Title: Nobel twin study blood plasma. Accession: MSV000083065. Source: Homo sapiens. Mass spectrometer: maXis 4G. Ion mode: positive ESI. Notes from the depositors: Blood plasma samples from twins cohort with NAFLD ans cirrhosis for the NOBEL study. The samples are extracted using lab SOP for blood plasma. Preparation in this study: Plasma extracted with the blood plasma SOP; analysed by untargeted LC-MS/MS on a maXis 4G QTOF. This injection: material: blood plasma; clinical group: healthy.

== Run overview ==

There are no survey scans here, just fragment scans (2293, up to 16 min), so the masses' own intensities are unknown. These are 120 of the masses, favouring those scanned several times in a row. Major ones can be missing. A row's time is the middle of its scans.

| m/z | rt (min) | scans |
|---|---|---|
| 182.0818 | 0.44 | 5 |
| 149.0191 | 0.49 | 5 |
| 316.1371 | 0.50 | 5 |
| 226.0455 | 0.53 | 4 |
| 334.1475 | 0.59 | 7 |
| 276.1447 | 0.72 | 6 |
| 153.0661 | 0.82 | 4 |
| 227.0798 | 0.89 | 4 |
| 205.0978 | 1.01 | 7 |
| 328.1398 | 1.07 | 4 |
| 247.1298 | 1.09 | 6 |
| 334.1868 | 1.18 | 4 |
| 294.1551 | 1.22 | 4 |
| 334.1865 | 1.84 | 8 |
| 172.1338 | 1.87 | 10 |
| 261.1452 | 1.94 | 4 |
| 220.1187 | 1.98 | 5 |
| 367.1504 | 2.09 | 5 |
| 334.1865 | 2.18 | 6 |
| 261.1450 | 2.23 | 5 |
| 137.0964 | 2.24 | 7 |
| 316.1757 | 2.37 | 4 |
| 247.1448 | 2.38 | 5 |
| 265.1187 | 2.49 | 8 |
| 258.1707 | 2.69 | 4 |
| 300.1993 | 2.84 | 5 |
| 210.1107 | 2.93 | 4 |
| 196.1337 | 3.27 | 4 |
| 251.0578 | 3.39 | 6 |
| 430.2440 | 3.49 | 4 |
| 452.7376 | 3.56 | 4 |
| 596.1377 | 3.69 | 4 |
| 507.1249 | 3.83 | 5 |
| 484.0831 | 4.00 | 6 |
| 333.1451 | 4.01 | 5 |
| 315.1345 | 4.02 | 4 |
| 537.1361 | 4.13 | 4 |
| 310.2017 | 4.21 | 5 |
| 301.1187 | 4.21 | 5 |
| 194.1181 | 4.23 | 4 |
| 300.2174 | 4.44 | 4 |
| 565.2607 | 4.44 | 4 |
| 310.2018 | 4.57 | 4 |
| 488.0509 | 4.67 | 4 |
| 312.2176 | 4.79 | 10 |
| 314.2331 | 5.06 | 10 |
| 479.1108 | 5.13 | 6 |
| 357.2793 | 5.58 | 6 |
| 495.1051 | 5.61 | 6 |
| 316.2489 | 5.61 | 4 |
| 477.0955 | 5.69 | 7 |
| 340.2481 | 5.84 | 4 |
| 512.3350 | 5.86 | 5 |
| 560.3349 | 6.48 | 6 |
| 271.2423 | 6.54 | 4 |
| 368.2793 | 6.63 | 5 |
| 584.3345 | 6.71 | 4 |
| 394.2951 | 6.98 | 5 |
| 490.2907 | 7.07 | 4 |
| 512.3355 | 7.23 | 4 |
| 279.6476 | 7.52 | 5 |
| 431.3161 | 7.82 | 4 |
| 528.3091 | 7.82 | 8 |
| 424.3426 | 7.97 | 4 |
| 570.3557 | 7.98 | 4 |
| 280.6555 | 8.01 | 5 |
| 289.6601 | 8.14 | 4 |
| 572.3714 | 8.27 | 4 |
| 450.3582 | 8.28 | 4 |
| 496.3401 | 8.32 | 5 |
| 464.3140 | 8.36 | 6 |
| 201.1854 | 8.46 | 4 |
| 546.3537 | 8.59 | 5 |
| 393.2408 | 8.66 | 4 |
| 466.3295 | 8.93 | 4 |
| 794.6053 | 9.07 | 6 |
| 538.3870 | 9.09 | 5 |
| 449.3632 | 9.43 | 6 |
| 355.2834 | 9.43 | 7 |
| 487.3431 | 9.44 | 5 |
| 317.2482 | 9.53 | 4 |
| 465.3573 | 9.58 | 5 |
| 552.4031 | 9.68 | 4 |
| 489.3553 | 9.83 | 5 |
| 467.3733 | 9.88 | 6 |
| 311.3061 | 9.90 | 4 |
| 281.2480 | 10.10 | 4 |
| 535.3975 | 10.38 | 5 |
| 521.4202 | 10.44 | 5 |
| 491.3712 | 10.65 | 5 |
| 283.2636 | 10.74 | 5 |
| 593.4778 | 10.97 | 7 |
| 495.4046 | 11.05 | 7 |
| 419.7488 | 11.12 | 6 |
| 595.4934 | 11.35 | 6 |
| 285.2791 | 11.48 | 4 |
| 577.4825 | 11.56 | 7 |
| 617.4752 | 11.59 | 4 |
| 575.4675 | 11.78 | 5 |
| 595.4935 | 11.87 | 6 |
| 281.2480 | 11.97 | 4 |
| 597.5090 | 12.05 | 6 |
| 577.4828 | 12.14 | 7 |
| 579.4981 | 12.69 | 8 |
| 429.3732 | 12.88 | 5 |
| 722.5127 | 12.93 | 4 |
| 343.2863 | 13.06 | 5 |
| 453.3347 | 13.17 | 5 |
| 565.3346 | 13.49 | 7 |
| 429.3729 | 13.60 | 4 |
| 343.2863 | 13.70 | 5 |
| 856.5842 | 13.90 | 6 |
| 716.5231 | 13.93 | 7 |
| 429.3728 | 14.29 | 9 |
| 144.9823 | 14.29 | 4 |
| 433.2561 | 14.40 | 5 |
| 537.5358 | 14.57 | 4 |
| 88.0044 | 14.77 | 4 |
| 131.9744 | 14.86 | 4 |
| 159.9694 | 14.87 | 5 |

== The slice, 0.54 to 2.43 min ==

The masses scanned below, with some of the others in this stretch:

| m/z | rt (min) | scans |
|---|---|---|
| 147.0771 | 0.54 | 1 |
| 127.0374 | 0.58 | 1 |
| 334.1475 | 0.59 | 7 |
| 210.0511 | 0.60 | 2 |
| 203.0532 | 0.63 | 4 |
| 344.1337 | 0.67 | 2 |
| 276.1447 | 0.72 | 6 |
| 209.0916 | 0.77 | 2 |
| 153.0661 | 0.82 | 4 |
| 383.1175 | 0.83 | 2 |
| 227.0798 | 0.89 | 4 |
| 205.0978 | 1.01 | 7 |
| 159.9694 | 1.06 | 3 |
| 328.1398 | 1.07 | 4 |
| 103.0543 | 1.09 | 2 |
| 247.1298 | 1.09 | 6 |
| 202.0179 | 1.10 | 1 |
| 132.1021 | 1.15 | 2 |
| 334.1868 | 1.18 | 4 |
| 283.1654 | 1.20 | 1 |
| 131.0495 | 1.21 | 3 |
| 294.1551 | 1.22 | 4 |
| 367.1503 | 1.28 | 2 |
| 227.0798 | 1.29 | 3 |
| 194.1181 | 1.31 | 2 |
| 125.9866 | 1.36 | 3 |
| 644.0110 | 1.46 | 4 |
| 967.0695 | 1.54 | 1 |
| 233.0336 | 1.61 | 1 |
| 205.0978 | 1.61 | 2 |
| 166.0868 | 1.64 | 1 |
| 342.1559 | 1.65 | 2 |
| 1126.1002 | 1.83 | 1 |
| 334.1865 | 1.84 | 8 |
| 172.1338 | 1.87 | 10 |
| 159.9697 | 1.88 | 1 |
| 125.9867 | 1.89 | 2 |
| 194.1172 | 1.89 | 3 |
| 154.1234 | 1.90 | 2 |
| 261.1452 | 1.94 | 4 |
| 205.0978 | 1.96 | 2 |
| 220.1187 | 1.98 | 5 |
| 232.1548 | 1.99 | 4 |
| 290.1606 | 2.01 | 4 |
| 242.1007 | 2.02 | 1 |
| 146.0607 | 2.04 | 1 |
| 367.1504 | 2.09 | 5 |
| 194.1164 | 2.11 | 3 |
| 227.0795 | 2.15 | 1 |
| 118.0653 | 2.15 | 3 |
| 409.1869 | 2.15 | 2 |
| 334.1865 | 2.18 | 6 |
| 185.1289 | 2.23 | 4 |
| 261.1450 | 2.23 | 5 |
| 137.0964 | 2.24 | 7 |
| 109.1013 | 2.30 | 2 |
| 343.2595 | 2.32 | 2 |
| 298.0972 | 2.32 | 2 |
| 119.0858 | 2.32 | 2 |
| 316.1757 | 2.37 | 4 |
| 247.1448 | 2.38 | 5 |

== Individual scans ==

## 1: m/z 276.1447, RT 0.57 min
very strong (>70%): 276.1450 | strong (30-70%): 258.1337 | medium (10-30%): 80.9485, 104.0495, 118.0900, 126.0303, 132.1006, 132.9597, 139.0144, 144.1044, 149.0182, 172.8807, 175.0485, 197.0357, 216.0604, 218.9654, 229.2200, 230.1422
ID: Ion formula C12H22NO6+; adduct and structure open. This scan alone may not settle the call.

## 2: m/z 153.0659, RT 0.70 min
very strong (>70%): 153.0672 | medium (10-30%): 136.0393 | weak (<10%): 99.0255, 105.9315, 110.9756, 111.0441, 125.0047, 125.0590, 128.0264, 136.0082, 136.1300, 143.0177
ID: Tentatively N1-Methyl-4-pyridone-3-carboxamide, Cn1ccc(=O)c(C(N)=O)c1 (C7H8N2O2, [M+H]+). (p = 0.56).
Annotated peaks:
- 153.0672 = C7H9N2O2+ precursor
- 136.0393 = C7H6NO2+ (NH3 lost)
- 111.0441 = C6H7O2+ (CH2N2 lost)
Candidates for C7H8N2O2 [M+H]+, with the chance of each:
- N1-Methyl-4-pyridone-3-carboxamide, Cn1ccc(=O)c(C(N)=O)c1, p=0.56
- 2-methyl-4-oxo-3H-pyridine-3-carboxamide, CC1=NC=CC(=O)C1C(N)=O, p=0.05
- none of these, p=0.39

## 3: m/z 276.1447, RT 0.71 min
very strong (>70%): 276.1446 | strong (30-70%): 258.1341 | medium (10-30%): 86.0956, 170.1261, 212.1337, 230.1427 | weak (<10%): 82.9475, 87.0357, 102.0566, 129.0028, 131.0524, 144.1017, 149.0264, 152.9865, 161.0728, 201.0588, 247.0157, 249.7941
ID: Ion formula probably C12H22NO6+.

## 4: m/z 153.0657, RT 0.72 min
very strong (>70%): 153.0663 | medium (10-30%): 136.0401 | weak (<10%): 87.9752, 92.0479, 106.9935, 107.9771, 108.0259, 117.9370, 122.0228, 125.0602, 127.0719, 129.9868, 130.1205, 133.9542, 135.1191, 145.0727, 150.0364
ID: [M+H]+ of C7H8N2O2; a weak lead is N1-Methyl-4-pyridone-3-carboxamide, Cn1ccc(=O)c(C(N)=O)c1 or something close to it. (p = 0.55).
Annotated peaks:
- 153.0663 = C7H9N2O2+ precursor
- 136.0401 = C7H6NO2+ (NH3 lost)
Candidates for C7H8N2O2 [M+H]+, with the chance of each:
- N1-Methyl-4-pyridone-3-carboxamide, Cn1ccc(=O)c(C(N)=O)c1, p=0.33
- none of these, p=0.67

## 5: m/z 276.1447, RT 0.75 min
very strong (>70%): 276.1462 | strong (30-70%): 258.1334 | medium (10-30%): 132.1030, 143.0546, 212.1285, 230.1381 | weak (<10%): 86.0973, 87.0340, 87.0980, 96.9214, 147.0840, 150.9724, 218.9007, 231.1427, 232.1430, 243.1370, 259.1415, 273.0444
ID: Ion formula C12H22NO6+; adduct and structure open. (p = 0.91).
Annotated peaks:
- 276.1462 = C12H22NO6+ precursor
- 258.1334 = C12H20NO5+ (H2O lost)
- 230.1381 = C11H20NO4+ (CH2O2 lost)
- 212.1285 = C11H18NO3+ (CH2O2 + H2O lost)
- 132.1030 = C6H14NO2+
- 86.0973 = C5H12N+

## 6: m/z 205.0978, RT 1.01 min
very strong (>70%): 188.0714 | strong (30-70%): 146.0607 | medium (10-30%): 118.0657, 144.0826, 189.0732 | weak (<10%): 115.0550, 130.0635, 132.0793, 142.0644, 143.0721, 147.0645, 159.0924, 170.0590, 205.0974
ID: [M+H]+, C11H12N2O2, NC(Cc1c[nH]c2ccccc12)C(=O)O, Tryptophan [level 2] Ambiguous: O=C(O)CNCc1c[nH]c2ccccc12 fits too.
Annotated peaks:
- 205.0974 = C11H13N2O2+ precursor
- 188.0714 = C11H10NO2+ (NH3 lost)
- 159.0924 = C10H11N2+ (CH2O2 lost)
- 146.0607 = C9H8NO+ (C2H5NO lost)
- 142.0644 = C10H8N+ (CH5NO2 lost)
- 118.0657 = C8H8N+ (C3H5NO2 lost)
- 115.0550 = C9H7+ (C2H6N2O2 lost)

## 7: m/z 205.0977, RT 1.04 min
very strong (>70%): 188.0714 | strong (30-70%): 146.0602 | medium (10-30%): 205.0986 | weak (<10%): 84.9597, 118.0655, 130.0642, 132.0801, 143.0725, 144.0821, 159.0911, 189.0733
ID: Level 2: Tryptophan | C11H12N2O2 | [M+H]+ | NC(Cc1c[nH]c2ccccc12)C(=O)O Ambiguous: O=C(O)CNCc1c[nH]c2ccccc12 fits too.
Annotated peaks:
- 205.0986 = C11H13N2O2+ precursor
- 188.0714 = C11H10NO2+ (NH3 lost)
- 159.0911 = C10H11N2+ (CH2O2 lost)
- 146.0602 = C9H8NO+ (C2H5NO lost)
- 132.0801 = C9H10N+ (C2H3NO2 lost)
- 118.0655 = C8H8N+ (C3H5NO2 lost)

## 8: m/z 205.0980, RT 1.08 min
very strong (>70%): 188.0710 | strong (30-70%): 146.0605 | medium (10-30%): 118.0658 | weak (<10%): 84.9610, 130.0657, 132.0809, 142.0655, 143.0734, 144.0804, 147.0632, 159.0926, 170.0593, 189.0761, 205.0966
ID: Tryptophan, C11H12N2O2, [M+H]+, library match (level 2). SMILES NC(Cc1c[nH]c2ccccc12)C(=O)O Alternative with the same formula: O=C(O)CNCc1c[nH]c2ccccc12.
Annotated peaks:
- 205.0966 = C11H13N2O2+ precursor
- 188.0710 = C11H10NO2+ (NH3 lost)
- 159.0926 = C10H11N2+ (CH2O2 lost)
- 146.0605 = C9H8NO+ (C2H5NO lost)
- 144.0804 = C10H10N+ (CH3NO2 lost)
- 142.0655 = C10H8N+ (CH5NO2 lost)
- 132.0809 = C9H10N+ (C2H3NO2 lost)
- 130.0657 = C9H8N+ (C2H5NO2 lost)
- 118.0658 = C8H8N+ (C3H5NO2 lost)

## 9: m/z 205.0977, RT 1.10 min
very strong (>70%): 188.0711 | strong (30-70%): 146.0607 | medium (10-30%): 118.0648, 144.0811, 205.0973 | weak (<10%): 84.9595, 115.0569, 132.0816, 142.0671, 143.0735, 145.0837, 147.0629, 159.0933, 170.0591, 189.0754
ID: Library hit: Tryptophan; C11H12N2O2; [M+H]+; C(c1c[nH]c2ccccc12)C(N)C(=O)O. Ambiguous: O=C(O)CNCc1c[nH]c2ccccc12 fits too.
Annotated peaks:
- 205.0973 = C11H13N2O2+ precursor
- 188.0711 = C11H10NO2+ (NH3 lost)
- 146.0607 = C9H8NO+ (C2H5NO lost)
- 144.0811 = C10H10N+ (CH3NO2 lost)
- 132.0816 = C9H10N+ (C2H3NO2 lost)
- 118.0648 = C8H8N+ (C3H5NO2 lost)

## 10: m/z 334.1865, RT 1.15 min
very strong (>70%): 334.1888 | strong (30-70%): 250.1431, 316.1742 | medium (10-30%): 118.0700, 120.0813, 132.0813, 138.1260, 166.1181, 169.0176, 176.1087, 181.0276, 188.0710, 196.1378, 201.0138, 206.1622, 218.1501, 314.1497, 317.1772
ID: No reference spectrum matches. No confident formula. Fragments with one fitting formula: 132.0813 C9H10N+, 120.0813 C8H10N+.

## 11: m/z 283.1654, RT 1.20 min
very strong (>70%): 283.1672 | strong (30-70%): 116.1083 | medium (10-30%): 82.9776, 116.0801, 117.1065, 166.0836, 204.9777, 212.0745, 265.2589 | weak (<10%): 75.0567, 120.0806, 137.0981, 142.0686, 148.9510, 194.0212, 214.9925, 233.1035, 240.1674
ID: Ion formula probably C14H23N2O4+. The call may need more than this one scan.

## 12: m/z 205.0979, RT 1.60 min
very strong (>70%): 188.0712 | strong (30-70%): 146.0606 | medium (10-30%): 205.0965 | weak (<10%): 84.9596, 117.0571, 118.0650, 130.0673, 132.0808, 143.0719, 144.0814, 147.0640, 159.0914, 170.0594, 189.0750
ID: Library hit: Tryptophan; C11H12N2O2; [M+H]+; NC(Cc1c[nH]c2ccccc12)C(=O)O. Ambiguous: O=C(O)CNCc1c[nH]c2ccccc12 fits too.
Annotated peaks:
- 205.0965 = C11H13N2O2+ precursor
- 188.0712 = C11H10NO2+ (NH3 lost)
- 170.0594 = C11H8NO+ (H2O + NH3 lost)
- 159.0914 = C10H11N2+ (CH2O2 lost)
- 146.0606 = C9H8NO+ (C2H5NO lost)
- 144.0814 = C10H10N+ (CH3NO2 lost)
- 132.0808 = C9H10N+ (C2H3NO2 lost)
- 118.0650 = C8H8N+ (C3H5NO2 lost)

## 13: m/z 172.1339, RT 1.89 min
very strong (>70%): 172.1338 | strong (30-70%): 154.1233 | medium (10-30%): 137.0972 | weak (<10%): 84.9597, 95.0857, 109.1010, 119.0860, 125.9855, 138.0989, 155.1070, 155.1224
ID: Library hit: gabapentin; C9H17NO2; [M+H]+; NCC1(CC(=O)O)CCCCC1. Stereochemistry is not determined.
Annotated peaks:
- 172.1338 = C9H18NO2+ precursor
- 155.1070 = C9H15O2+ (NH3 lost)
- 154.1233 = C9H16NO+ (H2O lost)
- 137.0972 = C9H13O+ (H2O + NH3 lost)
- 119.0860 = C9H11+ (2 H2O + NH3 lost)
- 109.1010 = C8H13+ (CH5NO2 lost)
- 95.0857 = C7H11+ (C2H7NO2 lost)

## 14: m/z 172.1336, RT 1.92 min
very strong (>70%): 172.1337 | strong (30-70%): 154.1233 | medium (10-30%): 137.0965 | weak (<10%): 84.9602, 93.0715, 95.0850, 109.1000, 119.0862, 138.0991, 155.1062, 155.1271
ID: gabapentin, C9H17NO2, [M+H]+, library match (level 2). SMILES NCC1(CC(=O)O)CCCCC1 Isomers are not excluded.
Annotated peaks:
- 172.1337 = C9H18NO2+ precursor
- 155.1062 = C9H15O2+ (NH3 lost)
- 154.1233 = C9H16NO+ (H2O lost)
- 137.0965 = C9H13O+ (H2O + NH3 lost)
- 119.0862 = C9H11+ (2 H2O + NH3 lost)

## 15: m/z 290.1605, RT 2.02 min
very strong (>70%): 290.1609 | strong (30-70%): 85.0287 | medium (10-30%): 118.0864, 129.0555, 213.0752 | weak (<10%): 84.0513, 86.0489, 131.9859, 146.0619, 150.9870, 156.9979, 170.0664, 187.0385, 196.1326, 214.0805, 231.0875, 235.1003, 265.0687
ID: Tentatively the lipid CAR 6:1;O2 (C13H23NO6, [M+H]+). (p = 0.56).
Annotated peaks:
- 290.1609 = C13H24NO6+ precursor
- 231.0875 = C10H15O6+ (C3H9N lost)
- 213.0752 = C10H13O5+
- 170.0664 = C4H12NO6+
- 129.0555 = C6H9O3+
- 118.0864 = C5H12NO2+
- 85.0287 = C4H5O2+

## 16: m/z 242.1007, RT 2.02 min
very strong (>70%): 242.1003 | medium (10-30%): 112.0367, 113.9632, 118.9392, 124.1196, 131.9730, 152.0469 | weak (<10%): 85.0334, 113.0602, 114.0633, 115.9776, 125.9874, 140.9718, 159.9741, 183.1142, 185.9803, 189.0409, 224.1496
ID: Ion formula C9H17NNaO5+; adduct and structure open. This ion alone may not settle the call.

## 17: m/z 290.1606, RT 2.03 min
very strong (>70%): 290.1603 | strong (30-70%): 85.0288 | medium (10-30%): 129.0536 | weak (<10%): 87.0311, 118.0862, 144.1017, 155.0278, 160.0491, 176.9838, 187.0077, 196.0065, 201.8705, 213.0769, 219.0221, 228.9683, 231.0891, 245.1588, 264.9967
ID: [M+H]+ of CAR 6:1;O2, C13H23NO6 (rule-based lipid annotation). The places of the oxygens and of any double bond are not determined.
Annotated peaks:
- 213.0769 = C10H13O5+
- 144.1017 = C7H14NO2+
- 118.0862 = C5H12NO2+
- 85.0288 = C4H5O2+

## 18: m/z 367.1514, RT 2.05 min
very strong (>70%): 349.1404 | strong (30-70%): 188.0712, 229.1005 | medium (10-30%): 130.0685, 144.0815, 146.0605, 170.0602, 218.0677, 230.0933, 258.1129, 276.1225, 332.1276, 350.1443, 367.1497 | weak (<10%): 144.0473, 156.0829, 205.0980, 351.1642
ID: Tentatively 1-beta-D-Glucopyranosyl-L-tryptophan, NC(Cc1cn(C2OC(CO)C(O)C(O)C2O)c2ccccc12)C(=O)O (C17H22N2O7, [M+H]+). This scan alone may not settle the call. (p = 0.51).
Annotated peaks:
- 367.1497 = C17H23N2O7+ precursor
- 349.1404 = C17H21N2O6+ (H2O lost)
- 276.1225 = C15H18NO4+ (C2H5NO3 lost)
- 258.1129 = C15H16NO3+
- 230.0933 = C14H14O3+•
- 205.0980 = C11H13N2O2+
- 188.0712 = C11H10NO2+
- 170.0602 = C11H8NO+
- 146.0605 = C9H8NO+
- 144.0815 = C10H10N+
Candidates for C17H22N2O7 [M+H]+, with the chance of each:
- 1-beta-D-Glucopyranosyl-L-tryptophan, NC(Cc1cn(C2OC(CO)C(O)C(O)C2O)c2ccccc12)C(=O)O, p=0.51
- O=C(O)C(Cc1c[nH]c2ccccc12)NC1OC(CO)C(O)C(O)C1O, p=0.06
- Tryptophan 2-C-mannoside, NC(Cc1c(C2OC(CO)C(O)C(O)C2O)[nH]c2ccccc12)C(=O)O, p=0.05
- NC(Cc1c[nH]c2ccccc12)C(=O)OC1C(O)OC(CO)C(O)C1O, p=0.05
- none of these, p=0.33

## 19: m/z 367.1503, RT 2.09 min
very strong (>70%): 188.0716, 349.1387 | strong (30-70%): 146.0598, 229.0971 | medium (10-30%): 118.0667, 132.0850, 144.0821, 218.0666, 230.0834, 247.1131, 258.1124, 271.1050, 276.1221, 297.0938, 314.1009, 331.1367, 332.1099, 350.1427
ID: [M+H]+ of C17H22N2O7; a weak lead is 1-beta-D-Glucopyranosyl-L-tryptophan, NC(Cc1cn(C2OC(CO)C(O)C(O)C2O)c2ccccc12)C(=O)O or something close to it. (p = 0.57).
Annotated peaks:
- 349.1387 = C17H21N2O6+ (H2O lost)
- 271.1050 = C12H17NO6+•
- 258.1124 = C15H16NO3+
- 230.0834 = C16H10N2+•
- 229.0971 = C13H13N2O2+
- 218.0666 = C8H12NO6+
- 188.0716 = C11H10NO2+
- 146.0598 = C9H8NO+
Candidates for C17H22N2O7 [M+H]+, with the chance of each:
- 1-beta-D-Glucopyranosyl-L-tryptophan, NC(Cc1cn(C2OC(CO)C(O)C(O)C2O)c2ccccc12)C(=O)O, p=0.45
- O=C(O)C(Cc1c[nH]c2ccccc12)NCC(=O)C(O)C(O)C(O)CO, p=0.14
- N-(1-Deoxy-1-fructosyl)tryptophan, O=C(O)C(Cc1c[nH]c2ccccc12)NCC1(O)OC(CO)C(O)C1O, p=0.04
- none of these, p=0.37

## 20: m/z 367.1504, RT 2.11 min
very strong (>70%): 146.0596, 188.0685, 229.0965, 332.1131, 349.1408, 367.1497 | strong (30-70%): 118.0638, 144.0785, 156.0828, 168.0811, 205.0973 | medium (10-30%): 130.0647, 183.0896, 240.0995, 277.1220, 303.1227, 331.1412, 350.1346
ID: Tentatively 1-beta-D-Glucopyranosyl-L-tryptophan, NC(Cc1cn(C2OC(CO)C(O)C(O)C2O)c2ccccc12)C(=O)O (C17H22N2O7, [M+H]+). (p = 0.55).
Annotated peaks:
- 367.1497 = C17H23N2O7+ precursor
- 349.1408 = C17H21N2O6+ (H2O lost)
- 332.1131 = C17H18NO6+ (H2O + NH3 lost)
- 240.0995 = C12H16O5+•
- 229.0965 = C13H13N2O2+
- 205.0973 = C11H13N2O2+
- 183.0896 = C9H13NO3+•
- 168.0811 = C12H10N+
- 146.0596 = C9H8NO+
- 130.0647 = C9H8N+
Candidates for C17H22N2O7 [M+H]+, with the chance of each:
- 1-beta-D-Glucopyranosyl-L-tryptophan, NC(Cc1cn(C2OC(CO)C(O)C(O)C2O)c2ccccc12)C(=O)O, p=0.55
- O=C(O)C(Cc1c[nH]c2ccccc12)NC1OC(CO)C(O)C(O)C1O, p=0.07
- Tryptophan 2-C-mannoside, NC(Cc1c(C2OC(CO)C(O)C(O)C2O)[nH]c2ccccc12)C(=O)O, p=0.06
- NC(Cc1c[nH]c2ccccc12)C(=O)OC1C(O)OC(CO)C(O)C1O, p=0.05
- none of these, p=0.27

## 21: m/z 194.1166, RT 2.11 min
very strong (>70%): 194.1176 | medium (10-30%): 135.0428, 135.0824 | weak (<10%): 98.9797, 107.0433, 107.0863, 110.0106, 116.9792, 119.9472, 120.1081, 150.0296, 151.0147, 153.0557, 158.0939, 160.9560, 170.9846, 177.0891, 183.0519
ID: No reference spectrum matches. No confident formula. Precursor loses NH3 to 177.0891, C3H9N to 135.0428. Fragments with one fitting formula: 107.0863 C8H11+.

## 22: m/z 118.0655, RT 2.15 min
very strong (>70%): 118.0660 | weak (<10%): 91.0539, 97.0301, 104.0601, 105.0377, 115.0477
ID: Ion formula C8H8N+; adduct and structure open. Possibly formed in the source.

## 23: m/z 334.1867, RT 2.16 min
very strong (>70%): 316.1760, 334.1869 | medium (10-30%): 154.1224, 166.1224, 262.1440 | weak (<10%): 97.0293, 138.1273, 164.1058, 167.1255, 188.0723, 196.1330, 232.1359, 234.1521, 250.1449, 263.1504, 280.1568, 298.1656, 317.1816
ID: Ion C15H28NO7+, likely [M+H]+ of C15H27NO7; structure open. (p = 0.92).
Annotated peaks:
- 334.1869 = C15H28NO7+ precursor
- 316.1760 = C15H26NO6+ (H2O lost)
- 298.1656 = C15H24NO5+ (2 H2O lost)
- 262.1440 = C15H20NO3+
- 250.1449 = C14H20NO3+
- 196.1330 = C11H18NO2+
- 166.1224 = C10H16NO+
- 154.1224 = C9H16NO+
- 138.1273 = C9H16N+

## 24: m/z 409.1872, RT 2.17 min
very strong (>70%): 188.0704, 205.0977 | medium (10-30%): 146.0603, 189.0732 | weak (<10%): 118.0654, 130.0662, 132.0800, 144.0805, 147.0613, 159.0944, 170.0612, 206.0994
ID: Ion formula C22H25N4O4+; adduct and structure open. (p = 0.99). Class: Indoles and derivatives.
Annotated peaks:
- 205.0977 = C11H13N2O2+
- 188.0704 = C11H10NO2+
- 146.0603 = C9H8NO+
- 144.0805 = C10H10N+
- 118.0654 = C8H8N+

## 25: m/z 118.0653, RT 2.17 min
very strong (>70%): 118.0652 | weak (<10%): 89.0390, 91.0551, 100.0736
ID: Ion formula C8H8N+; adduct and structure open. Possibly formed in the source. (p = 1.00).
Annotated peaks:
- 118.0652 = C8H8N+ precursor
- 91.0551 = C7H7+ (HCN lost)
- 89.0390 = C7H5+ (CH3N lost)

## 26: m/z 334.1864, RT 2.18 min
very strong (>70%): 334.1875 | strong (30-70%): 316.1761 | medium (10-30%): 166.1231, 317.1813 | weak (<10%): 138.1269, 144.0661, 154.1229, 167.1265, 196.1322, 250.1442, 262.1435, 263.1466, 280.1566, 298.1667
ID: Ion C15H28NO7+, likely [M+H]+ of C15H27NO7; structure open. (p = 0.91).
Annotated peaks:
- 334.1875 = C15H28NO7+ precursor
- 316.1761 = C15H26NO6+ (H2O lost)
- 298.1667 = C15H24NO5+ (2 H2O lost)
- 262.1435 = C15H20NO3+
- 166.1231 = C10H16NO+
- 154.1229 = C9H16NO+

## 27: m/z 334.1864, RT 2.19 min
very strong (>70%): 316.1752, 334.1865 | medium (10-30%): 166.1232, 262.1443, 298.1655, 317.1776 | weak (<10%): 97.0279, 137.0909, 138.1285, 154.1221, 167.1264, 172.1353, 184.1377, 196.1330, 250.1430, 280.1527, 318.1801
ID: Ion C15H28NO7+, likely [M+H]+ of C15H27NO7; structure open. (p = 0.92).
Annotated peaks:
- 334.1865 = C15H28NO7+ precursor
- 316.1752 = C15H26NO6+ (H2O lost)
- 298.1655 = C15H24NO5+ (2 H2O lost)
- 262.1443 = C15H20NO3+
- 196.1330 = C11H18NO2+
- 166.1232 = C10H16NO+
- 154.1221 = C9H16NO+

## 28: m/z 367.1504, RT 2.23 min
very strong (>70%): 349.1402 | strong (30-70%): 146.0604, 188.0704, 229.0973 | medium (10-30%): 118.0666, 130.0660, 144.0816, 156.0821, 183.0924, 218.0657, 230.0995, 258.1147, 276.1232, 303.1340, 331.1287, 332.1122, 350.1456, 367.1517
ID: [M+H]+ of C17H22N2O7; probably 1-beta-D-Glucopyranosyl-L-tryptophan, NC(Cc1cn(C2OC(CO)C(O)C(O)C2O)c2ccccc12)C(=O)O or a near isomer. (p = 0.83).
Annotated peaks:
- 367.1517 = C17H23N2O7+ precursor
- 349.1402 = C17H21N2O6+ (H2O lost)
- 332.1122 = C17H18NO6+ (H2O + NH3 lost)
- 331.1287 = C17H19N2O5+ (2 H2O lost)
- 303.1340 = C16H19N2O4+ (CH2O2 + H2O lost)
- 276.1232 = C15H18NO4+ (C2H5NO3 lost)
- 229.0973 = C13H13N2O2+
- 218.0657 = C8H12NO6+
- 188.0704 = C11H10NO2+
- 183.0924 = C12H11N2+
- 156.0821 = C11H10N+
- 146.0604 = C9H8NO+
- 144.0816 = C10H10N+
- 130.0660 = C9H8N+

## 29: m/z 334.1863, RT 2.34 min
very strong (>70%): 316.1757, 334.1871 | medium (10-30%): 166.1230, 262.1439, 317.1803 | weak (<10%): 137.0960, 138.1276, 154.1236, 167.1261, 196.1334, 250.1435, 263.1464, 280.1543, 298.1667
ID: Ion C15H28NO7+, likely [M+H]+ of C15H27NO7; structure open. (p = 0.92).
Annotated peaks:
- 334.1871 = C15H28NO7+ precursor
- 316.1757 = C15H26NO6+ (H2O lost)
- 298.1667 = C15H24NO5+ (2 H2O lost)
- 280.1543 = C15H22NO4+ (3 H2O lost)
- 262.1439 = C15H20NO3+
- 196.1334 = C11H18NO2+
- 166.1230 = C10H16NO+
- 154.1236 = C9H16NO+

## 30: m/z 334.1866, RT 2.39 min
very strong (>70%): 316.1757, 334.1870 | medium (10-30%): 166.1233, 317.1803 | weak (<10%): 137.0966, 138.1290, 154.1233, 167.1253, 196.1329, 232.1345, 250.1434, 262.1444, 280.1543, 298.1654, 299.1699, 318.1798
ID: Ion C15H28NO7+, likely [M+H]+ of C15H27NO7; structure open. (p = 0.92).
Annotated peaks:
- 334.1870 = C15H28NO7+ precursor
- 316.1757 = C15H26NO6+ (H2O lost)
- 298.1654 = C15H24NO5+ (2 H2O lost)
- 280.1543 = C15H22NO4+ (3 H2O lost)
- 262.1444 = C15H20NO3+
- 250.1434 = C14H20NO3+
- 196.1329 = C11H18NO2+
- 166.1233 = C10H16NO+
- 154.1233 = C9H16NO+

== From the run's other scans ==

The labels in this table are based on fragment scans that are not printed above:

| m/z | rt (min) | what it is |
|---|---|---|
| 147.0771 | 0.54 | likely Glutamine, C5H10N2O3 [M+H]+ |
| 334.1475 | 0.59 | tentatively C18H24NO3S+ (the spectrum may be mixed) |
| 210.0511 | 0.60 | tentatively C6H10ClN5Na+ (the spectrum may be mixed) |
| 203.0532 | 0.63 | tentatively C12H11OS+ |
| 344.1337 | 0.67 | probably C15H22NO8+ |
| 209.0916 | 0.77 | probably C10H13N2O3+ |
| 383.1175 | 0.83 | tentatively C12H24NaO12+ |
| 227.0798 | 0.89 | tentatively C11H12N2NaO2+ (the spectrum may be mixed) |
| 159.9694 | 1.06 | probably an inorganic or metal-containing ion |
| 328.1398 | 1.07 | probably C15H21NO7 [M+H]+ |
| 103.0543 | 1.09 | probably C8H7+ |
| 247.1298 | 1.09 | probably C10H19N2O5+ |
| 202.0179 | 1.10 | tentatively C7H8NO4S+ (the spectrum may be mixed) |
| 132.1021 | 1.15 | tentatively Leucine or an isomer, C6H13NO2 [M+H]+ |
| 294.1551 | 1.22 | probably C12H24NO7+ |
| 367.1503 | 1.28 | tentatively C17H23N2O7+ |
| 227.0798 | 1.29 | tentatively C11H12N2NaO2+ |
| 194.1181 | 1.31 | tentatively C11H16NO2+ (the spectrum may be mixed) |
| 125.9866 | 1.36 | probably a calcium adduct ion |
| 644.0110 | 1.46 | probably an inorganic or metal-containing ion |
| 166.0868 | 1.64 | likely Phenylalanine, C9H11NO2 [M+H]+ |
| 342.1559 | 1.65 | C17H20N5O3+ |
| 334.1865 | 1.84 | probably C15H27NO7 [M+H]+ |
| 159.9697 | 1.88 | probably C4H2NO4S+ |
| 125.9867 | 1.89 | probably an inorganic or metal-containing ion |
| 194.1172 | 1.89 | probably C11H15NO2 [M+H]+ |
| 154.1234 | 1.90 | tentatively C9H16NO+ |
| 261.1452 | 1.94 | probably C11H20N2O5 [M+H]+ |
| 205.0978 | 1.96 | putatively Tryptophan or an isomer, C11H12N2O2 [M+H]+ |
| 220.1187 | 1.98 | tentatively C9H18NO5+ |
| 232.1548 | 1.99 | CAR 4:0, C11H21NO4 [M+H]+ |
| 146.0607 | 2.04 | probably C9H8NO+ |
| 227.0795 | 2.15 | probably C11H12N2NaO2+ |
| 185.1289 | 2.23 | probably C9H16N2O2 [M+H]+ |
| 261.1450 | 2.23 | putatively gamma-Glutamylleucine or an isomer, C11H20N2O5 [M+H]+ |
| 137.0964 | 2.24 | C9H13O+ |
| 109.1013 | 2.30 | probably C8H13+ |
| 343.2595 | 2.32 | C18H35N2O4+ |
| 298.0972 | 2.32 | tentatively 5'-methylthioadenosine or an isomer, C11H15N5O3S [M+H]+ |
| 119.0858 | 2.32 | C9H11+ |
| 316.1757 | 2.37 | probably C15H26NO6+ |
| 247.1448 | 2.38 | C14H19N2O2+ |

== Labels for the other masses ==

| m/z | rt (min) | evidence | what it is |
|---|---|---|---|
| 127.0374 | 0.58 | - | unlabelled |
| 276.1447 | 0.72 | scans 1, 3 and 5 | probably C12H22NO6+ |
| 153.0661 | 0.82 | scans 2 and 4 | tentatively N1-Methyl-4-pyridone-3-carboxamide, C7H8N2O2 [M+H]+ |
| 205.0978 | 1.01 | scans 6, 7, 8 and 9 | putatively Tryptophan or an isomer, C11H12N2O2 [M+H]+ |
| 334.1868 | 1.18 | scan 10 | unlabelled |
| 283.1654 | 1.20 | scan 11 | tentatively C14H23N2O4+ |
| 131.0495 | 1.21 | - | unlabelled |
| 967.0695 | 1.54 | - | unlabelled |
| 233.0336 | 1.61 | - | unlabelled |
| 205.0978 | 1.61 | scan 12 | putatively Tryptophan or an isomer, C11H12N2O2 [M+H]+ |
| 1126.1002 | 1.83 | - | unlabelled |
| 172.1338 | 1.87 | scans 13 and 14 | putatively gabapentin, C9H17NO2 [M+H]+ |
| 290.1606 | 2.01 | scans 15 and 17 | CAR 6:1;O2, C13H23NO6 [M+H]+ |
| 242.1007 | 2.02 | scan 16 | probably C9H17NNaO5+ |
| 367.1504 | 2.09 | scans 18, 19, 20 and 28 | likely 1-beta-D-Glucopyranosyl-L-tryptophan or an isomer, C17H22N2O7 [M+H]+ |
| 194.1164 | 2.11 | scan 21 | unlabelled |
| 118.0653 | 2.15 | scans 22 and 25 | probably C8H8N+ |
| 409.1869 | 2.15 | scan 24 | C22H25N4O4+ |
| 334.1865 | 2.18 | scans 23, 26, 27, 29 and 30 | probably C15H27NO7 [M+H]+ |